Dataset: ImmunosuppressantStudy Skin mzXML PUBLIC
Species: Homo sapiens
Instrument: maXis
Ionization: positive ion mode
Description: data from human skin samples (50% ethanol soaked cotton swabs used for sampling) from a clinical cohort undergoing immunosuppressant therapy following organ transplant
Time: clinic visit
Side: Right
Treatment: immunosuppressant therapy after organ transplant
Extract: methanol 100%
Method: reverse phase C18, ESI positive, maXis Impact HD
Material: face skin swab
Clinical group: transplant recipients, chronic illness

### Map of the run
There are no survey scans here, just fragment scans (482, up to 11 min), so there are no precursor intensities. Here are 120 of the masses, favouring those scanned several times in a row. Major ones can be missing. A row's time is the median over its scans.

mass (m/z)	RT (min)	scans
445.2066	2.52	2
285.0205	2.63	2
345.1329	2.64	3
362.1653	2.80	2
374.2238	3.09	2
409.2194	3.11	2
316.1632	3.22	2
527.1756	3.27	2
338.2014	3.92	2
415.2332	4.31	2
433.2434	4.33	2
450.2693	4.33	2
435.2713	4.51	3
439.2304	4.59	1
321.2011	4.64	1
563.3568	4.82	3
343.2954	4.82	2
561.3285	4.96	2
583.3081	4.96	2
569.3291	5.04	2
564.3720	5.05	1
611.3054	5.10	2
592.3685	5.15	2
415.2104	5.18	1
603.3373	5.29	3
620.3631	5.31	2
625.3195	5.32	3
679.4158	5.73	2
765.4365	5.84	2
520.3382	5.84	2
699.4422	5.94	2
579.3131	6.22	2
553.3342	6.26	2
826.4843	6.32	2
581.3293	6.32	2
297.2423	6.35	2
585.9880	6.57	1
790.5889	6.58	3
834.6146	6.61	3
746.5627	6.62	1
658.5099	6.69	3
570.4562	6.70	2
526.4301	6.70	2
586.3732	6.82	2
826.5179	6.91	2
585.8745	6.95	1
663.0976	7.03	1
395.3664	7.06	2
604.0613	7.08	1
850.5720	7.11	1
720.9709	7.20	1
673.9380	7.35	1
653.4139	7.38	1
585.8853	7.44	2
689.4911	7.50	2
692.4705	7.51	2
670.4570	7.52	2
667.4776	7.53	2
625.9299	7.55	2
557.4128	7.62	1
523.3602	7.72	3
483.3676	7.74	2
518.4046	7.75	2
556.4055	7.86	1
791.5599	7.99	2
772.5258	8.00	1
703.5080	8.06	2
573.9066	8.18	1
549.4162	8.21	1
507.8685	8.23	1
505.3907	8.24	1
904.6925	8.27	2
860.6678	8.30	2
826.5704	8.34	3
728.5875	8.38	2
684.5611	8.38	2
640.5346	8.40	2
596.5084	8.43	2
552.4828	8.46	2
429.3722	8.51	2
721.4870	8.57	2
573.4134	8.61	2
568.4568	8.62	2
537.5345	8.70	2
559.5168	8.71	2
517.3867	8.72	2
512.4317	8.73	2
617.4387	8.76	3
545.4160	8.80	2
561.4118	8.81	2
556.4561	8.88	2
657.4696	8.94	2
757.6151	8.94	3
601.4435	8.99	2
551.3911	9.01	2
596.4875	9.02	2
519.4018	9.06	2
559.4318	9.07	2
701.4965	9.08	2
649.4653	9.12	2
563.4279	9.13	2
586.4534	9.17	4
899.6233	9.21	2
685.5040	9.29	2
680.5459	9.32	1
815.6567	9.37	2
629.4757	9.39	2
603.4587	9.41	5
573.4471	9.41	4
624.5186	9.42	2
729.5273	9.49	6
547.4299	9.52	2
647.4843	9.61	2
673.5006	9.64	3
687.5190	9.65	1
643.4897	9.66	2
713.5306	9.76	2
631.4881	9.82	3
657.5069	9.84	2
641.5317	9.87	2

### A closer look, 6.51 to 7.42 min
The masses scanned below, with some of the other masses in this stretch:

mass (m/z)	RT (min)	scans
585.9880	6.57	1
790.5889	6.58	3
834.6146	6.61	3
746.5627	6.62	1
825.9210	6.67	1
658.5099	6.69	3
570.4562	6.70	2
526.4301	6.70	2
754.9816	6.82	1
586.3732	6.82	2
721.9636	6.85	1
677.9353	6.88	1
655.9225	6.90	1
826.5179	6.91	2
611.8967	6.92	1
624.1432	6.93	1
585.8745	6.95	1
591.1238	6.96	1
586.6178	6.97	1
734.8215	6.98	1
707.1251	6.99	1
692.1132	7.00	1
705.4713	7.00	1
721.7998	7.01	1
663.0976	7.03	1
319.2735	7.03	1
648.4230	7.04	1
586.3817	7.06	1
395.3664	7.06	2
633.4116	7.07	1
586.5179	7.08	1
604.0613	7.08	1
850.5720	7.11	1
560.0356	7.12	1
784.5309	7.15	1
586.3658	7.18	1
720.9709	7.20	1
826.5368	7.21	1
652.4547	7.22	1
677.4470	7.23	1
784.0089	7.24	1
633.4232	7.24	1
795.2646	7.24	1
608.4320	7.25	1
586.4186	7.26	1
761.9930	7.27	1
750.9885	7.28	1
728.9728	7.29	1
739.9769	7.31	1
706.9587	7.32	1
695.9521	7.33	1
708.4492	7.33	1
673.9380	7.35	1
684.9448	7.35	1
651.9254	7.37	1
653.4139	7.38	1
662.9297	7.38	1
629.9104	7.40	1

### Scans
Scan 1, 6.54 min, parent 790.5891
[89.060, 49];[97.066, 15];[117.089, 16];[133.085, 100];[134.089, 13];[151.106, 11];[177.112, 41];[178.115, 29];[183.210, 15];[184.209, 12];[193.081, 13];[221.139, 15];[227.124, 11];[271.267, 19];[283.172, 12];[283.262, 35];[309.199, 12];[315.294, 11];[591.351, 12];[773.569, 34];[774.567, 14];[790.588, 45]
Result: Best ion formula, uncertain: C39H84NO14+. A better scan would help confirm this.
Peak assignments: 89.060 = C4H9O2+; 183.210 = C13H27+; 221.139 = C10H21O5+; 283.262 = C18H35O2+; 790.588 = precursor
Structure candidates for C39H80O14 [M+NH4]+, most likely first: CCCCCCCCCCCCCOCCOCCOCCOCCOCCOCCOCCOCCOCCOCCOCCOCCOCCO, p=0.14; other, p=0.86

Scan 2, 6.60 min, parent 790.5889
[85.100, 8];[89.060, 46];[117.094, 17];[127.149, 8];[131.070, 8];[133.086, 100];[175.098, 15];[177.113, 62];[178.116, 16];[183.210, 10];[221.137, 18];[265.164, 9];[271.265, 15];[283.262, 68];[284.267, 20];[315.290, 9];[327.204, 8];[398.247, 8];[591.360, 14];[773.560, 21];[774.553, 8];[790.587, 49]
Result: [M+NH4]+ of C39H80O14; a weak lead is CCCCCCCCCCCCCOCCOCCOCCOCCOCCOCCOCCOCCOCCOCCOCCOCCOCCO or something close to it.
Peak assignments: 89.060 = C4H9O2+; 127.149 = C9H19+; 131.070 = C6H11O3+; 175.098 = C8H15O4+; 183.210 = C13H27+; 265.164 = C12H25O6+; 283.262 = C18H35O2+; 315.290 = C19H39O3+; 591.360 = C26H55O14+ (loss of C13H29N); 773.560 = C39H81O14+ (loss of NH3); 774.553 = C38H80NO14+ (loss of CH4); 790.587 = precursor
Structure candidates for C39H80O14 [M+NH4]+, most likely first: CCCCCCCCCCCCCOCCOCCOCCOCCOCCOCCOCCOCCOCCOCCOCCOCCOCCO, p=0.41; CC(C)CCCCCCCCCCOCCOCCOCCOCCOCCOCCOCCOCCOCCOCCOCCOCCOCCO, p=0.05; other, p=0.54

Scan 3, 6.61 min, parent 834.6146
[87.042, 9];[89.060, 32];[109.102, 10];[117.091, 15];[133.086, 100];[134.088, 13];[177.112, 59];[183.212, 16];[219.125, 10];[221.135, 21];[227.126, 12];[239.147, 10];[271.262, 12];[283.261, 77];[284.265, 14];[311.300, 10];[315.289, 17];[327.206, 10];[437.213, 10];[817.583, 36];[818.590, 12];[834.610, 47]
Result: C41H88NO15+; most likely C41H84O15 as [M+NH4]+. No structure assigned.
Peak assignments: 89.060 = C4H9O2+; 109.102 = C8H13+; 117.091 = C6H13O2+; 183.212 = C13H27+; 271.262 = C17H35O2+; 315.289 = C19H39O3+; 817.583 = C41H85O15+ (loss of NH3); 834.610 = precursor
Structure candidates for C41H84O15 [M+NH4]+, most likely first: CCCCCCCCCCCCCOCCOCCOCCOCCOCCOCCOCCOCCOCCOCCOCCOCCOCCOCCO, p=0.27; CC(C)CCCCCCCCCCOCCOCCOCCOCCOCCOCCOCCOCCOCCOCCOCCOCCOCCOCCO, p=0.04; other, p=0.69

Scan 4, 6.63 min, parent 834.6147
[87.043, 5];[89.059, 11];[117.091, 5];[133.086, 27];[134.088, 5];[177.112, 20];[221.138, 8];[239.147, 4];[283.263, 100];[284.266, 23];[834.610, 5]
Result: Best ion formula, uncertain: C41H88NO15+. A better scan would help confirm this.
Peak assignments: 87.043 = C4H7O2+; 89.059 = C4H9O2+; 117.091 = C6H13O2+; 221.138 = C10H21O5+; 283.263 = C18H35O2+; 834.610 = precursor
Structure candidates for C41H84O15 [M+NH4]+, most likely first: CCCCCCCCCCCCCOCCOCCOCCOCCOCCOCCOCCOCCOCCOCCOCCOCCOCCOCCO, p=0.27; other, p=0.73

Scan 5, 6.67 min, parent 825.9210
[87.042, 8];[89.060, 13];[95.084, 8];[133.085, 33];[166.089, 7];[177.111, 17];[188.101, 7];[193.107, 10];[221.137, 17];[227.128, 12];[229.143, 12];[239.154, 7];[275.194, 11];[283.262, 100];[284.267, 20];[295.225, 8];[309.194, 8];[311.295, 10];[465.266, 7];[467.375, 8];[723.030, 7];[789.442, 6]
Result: By mass alone: 89.060 C4H9O2+.

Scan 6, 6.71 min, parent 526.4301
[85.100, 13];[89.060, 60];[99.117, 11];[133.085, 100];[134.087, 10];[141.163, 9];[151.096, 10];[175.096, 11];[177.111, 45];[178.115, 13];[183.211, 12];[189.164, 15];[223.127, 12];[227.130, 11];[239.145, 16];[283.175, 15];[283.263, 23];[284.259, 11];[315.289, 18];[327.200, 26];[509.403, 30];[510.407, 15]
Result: Best ion formula, uncertain: C27H60NO8+. A better scan would help confirm this.
Peak assignments: 99.117 = C7H15+; 151.096 = C6H15O4+; 175.096 = C8H15O4+; 183.211 = C13H27+; 189.164 = C14H21+; 283.175 = C12H27O7+; 283.263 = C18H35O2+; 284.259 = C17H34NO2+; 327.200 = C14H31O8+ (loss of C13H29N); 509.403 = C27H57O8+ (loss of NH3)

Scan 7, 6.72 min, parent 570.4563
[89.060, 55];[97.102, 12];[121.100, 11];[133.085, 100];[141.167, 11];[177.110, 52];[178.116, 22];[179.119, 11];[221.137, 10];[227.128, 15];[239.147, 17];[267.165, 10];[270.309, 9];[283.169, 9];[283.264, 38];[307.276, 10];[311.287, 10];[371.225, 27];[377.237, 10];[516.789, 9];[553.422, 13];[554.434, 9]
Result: Best ion formula, uncertain: C29H64NO9+.
Peak assignments: 89.060 = C4H9O2+; 97.102 = C7H13+; 221.137 = C10H21O5+; 227.128 = C12H19O4+; 283.264 = C18H35O2+
Structure candidates for C29H60O9 [M+NH4]+, most likely first: CCCCCCCCCCCCCOCCOCCOCCOCCOCCOCCOCCOCCO, p=0.20; CC(C)CCCCCCCCCCOCCOCCOCCOCCOCCOCCOCCOCCO, p=0.04; other, p=0.76

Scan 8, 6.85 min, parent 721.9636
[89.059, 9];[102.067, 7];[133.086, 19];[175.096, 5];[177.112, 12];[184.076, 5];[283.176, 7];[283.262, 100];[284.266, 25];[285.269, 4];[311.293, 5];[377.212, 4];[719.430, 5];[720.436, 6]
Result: By mass alone: 89.059 C4H9O2+.

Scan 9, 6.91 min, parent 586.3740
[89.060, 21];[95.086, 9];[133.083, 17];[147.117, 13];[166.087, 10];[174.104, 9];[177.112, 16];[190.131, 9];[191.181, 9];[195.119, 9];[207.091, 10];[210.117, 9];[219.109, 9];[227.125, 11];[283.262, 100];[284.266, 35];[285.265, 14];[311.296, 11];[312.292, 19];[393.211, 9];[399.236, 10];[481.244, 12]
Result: By mass alone: 147.117 C11H15+, 95.086 C7H11+, 89.060 C4H9O2+. Commonly read as 89.060 (polyethylene glycol unit), though other structures fit.

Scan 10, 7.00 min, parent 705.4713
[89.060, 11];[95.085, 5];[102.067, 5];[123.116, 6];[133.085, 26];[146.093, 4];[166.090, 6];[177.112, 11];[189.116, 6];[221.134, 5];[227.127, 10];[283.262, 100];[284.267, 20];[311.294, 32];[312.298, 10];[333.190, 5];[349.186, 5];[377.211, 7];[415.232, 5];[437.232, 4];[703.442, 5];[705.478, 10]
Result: By mass alone: 123.116 C9H15+, 89.060 C4H9O2+.

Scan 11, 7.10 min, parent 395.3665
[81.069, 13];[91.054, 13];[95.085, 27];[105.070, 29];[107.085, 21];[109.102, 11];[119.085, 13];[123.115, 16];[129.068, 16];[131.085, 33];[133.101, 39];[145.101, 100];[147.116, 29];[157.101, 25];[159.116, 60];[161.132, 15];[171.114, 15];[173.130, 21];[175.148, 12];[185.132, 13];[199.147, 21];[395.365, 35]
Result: Best ion formula, uncertain: C29H47+. Class: Steroids and steroid derivatives.
Peak assignments: 81.069 = C6H9+; 91.054 = C7H7+; 95.085 = C7H11+; 105.070 = C8H9+; 107.085 = C8H11+; 109.102 = C8H13+; 119.085 = C9H11+; 131.085 = C10H11+; 145.101 = C11H13+; 147.116 = C11H15+; 157.101 = C12H13+; 159.116 = C12H15+; 161.132 = C12H17+; 175.148 = C13H19+; 185.132 = C14H17+; 199.147 = C15H19+ (loss of C14H28); 395.365 = precursor
Structure candidates, most likely first: Ikshusterol, CCC(CCC(C)C1CCC2C3C(O)C=C4CC(O)CCC4(C)C3CCC12C)C(C)C as [M+H-2H2O]+, p=0.19; Stigmast-4-ene-3,6-diol, CCC(CCC(C)C1CCC2C3CC(O)C4=CC(O)CCC4(C)C3CCC12C)C(C)C as [M+H-2H2O]+, p=0.04; CCC(CCC(C)C1CCC2C3C=CC4=CC=CCC4(C)C3CCC12C)C(C)C as [M+H]+, p=0.04; other, p=0.73

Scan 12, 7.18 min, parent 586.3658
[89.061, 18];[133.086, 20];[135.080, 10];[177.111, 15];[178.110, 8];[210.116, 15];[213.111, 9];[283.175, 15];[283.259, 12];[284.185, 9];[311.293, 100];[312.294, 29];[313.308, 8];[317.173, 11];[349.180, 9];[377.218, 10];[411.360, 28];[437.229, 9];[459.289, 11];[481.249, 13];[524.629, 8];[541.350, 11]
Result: No confident match or formula.

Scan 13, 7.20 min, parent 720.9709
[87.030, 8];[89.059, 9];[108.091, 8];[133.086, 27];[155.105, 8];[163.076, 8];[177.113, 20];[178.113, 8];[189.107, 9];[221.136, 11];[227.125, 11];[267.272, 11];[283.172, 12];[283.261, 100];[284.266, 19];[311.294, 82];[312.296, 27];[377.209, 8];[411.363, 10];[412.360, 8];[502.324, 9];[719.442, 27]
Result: By mass alone: 89.059 C4H9O2+.

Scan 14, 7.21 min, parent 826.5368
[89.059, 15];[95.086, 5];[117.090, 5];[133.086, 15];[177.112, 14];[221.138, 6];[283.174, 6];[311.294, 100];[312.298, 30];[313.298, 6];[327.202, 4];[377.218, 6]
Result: A weak lead: PC 40:9;O, C48H78NO9P, [M+H-H2O]+. A better scan would help confirm this.
Peak assignments: 95.086 = C7H11+; 117.090 = C6H13O2+; 311.294 = C20H39O2+

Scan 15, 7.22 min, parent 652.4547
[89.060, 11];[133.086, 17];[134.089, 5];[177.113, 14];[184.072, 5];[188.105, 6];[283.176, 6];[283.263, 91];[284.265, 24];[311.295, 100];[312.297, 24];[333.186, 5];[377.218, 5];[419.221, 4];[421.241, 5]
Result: Formula candidates: C33H67NO9P+, score 0.41. By mass alone: 89.060 C4H9O2+.

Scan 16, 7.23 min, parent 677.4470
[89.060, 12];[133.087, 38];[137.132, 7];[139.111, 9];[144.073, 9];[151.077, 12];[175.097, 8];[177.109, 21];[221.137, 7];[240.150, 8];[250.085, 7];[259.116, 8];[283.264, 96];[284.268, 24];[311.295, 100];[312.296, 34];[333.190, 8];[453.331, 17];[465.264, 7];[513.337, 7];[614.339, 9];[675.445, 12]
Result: Best ion formula, uncertain: C35H65O12+.
Peak assignments: 89.060 = C4H9O2+; 137.132 = C10H17+; 139.111 = C9H15O+; 175.097 = C8H15O4+; 283.264 = C18H35O2+; 311.295 = C20H39O2+; 333.190 = C16H29O7+
Structure candidates for C35H64O12 [M+H]+, most likely first: CCCCCCCCCCCCCCCCCC(=O)OCCOCCOCCOCCOCCOCCOC(=O)CCC(=O)C(=O)O, p=0.10; OCCOCCOCCOCCOCCOCCOCCOCCOCCOCCOCCCCCCCCCOc1ccccc1, p=0.06; CCCCCCCOCCOCCOCCOCCOCCOCCOCCOCCOCCOCCOCCOc1ccccc1, p=0.03; other, p=0.81

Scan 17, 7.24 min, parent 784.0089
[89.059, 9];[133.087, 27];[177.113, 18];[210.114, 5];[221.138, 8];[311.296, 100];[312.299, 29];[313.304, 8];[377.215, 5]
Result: By mass alone: 89.059 C4H9O2+.

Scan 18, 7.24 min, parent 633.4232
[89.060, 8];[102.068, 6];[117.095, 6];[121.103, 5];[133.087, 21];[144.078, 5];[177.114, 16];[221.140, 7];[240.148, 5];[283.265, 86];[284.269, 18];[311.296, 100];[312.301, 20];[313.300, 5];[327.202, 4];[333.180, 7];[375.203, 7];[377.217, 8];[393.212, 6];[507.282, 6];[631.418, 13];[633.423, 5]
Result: By mass alone: 89.060 C4H9O2+.

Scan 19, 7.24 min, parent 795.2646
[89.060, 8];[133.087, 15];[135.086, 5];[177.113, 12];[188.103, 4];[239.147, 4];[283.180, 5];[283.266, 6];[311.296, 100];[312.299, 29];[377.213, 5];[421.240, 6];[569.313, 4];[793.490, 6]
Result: By mass alone: 89.060 C4H9O2+.

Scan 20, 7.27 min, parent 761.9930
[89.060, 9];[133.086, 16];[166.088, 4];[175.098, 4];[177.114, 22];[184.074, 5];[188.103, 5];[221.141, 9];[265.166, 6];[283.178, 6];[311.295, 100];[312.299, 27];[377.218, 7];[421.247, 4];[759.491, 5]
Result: By mass alone: 89.060 C4H9O2+.

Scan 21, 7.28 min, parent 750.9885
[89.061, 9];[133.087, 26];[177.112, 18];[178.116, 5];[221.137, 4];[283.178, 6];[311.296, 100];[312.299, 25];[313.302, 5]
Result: By mass alone: 89.061 C4H9O2+.

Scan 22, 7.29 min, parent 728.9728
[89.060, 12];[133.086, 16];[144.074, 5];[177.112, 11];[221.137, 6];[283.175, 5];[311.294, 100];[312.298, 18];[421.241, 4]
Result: By mass alone: 89.060 C4H9O2+.

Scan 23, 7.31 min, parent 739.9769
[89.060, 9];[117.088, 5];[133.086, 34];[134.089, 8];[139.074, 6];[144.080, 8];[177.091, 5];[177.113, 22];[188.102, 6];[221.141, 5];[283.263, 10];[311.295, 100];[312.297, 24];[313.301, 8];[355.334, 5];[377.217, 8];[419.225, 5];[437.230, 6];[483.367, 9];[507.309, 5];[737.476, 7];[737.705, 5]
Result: By mass alone: 144.080 C10H10N+, 89.060 C4H9O2+.

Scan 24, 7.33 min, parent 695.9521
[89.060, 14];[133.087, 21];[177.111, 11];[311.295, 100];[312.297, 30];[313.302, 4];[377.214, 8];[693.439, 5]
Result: By mass alone: 89.060 C4H9O2+.

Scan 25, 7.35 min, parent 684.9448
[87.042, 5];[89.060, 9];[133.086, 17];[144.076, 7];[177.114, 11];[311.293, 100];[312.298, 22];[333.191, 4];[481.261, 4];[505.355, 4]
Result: By mass alone: 144.076 C5H10N3O2+, 89.060 C4H9O2+.

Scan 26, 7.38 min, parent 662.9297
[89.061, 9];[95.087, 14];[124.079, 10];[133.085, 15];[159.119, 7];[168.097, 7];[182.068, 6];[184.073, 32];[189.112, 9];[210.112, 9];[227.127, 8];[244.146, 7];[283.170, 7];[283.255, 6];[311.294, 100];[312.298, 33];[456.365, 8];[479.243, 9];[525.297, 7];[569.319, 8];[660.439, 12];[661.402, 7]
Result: By mass alone: 95.087 C7H11+, 89.061 C4H9O2+.

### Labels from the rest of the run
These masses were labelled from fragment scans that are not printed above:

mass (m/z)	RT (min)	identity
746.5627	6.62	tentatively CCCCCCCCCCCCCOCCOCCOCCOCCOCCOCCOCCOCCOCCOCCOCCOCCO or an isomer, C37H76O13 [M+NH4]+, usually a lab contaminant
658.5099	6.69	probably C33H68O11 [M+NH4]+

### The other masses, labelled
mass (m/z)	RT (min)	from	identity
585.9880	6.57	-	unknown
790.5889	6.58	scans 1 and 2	tentatively CCCCCCCCCCCCCOCCOCCOCCOCCOCCOCCOCCOCCOCCOCCOCCOCCOCCO or an isomer, C39H80O14 [M+NH4]+, usually a lab contaminant
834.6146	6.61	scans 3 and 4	probably C41H84O15 [M+NH4]+
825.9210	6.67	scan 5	unknown
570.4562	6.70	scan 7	tentatively C29H64NO9+
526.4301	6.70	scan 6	tentatively C27H60NO8+
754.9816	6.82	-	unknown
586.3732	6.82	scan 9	unknown
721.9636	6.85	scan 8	unknown
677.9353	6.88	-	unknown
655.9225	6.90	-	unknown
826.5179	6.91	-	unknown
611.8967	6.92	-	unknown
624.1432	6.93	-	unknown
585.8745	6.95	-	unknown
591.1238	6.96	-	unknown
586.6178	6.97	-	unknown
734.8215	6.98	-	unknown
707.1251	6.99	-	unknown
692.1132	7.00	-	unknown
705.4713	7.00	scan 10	unknown
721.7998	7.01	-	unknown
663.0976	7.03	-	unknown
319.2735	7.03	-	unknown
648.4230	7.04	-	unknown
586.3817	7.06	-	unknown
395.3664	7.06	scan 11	tentatively C29H47+
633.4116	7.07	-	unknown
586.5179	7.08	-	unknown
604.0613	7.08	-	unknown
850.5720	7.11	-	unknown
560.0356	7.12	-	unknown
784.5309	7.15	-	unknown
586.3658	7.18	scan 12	unknown
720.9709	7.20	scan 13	unknown
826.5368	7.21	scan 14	tentatively PC 40:9;O, C48H78NO9P [M+H-H2O]+
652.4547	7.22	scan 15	unknown
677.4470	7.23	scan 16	tentatively C35H65O12+
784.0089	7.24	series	probably a PEG-type polymer or detergent, one of a series 44.026 Da apart in neutral mass
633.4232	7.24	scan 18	unknown
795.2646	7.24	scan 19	unknown
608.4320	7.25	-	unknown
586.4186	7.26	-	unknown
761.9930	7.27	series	probably a PEG-type polymer or detergent, one of a series 44.026 Da apart in neutral mass
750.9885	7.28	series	probably a PEG-type polymer or detergent, one of a series 44.026 Da apart in neutral mass
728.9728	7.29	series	probably a PEG-type polymer or detergent, one of a series 44.026 Da apart in neutral mass
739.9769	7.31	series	probably a PEG-type polymer or detergent, one of a series 44.026 Da apart in neutral mass
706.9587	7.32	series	probably a PEG-type polymer or detergent, one of a series 44.026 Da apart in neutral mass
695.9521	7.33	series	probably a PEG-type polymer or detergent, one of a series 44.026 Da apart in neutral mass
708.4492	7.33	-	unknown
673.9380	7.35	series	probably a PEG-type polymer or detergent, one of a series 44.026 Da apart in neutral mass
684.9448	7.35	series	probably a PEG-type polymer or detergent, one of a series 44.026 Da apart in neutral mass
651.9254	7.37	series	probably a PEG-type polymer or detergent, one of a series 44.026 Da apart in neutral mass
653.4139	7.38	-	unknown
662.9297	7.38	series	probably a PEG-type polymer or detergent, one of a series 44.026 Da apart in neutral mass
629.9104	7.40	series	probably a PEG-type polymer or detergent, one of a series 44.026 Da apart in neutral mass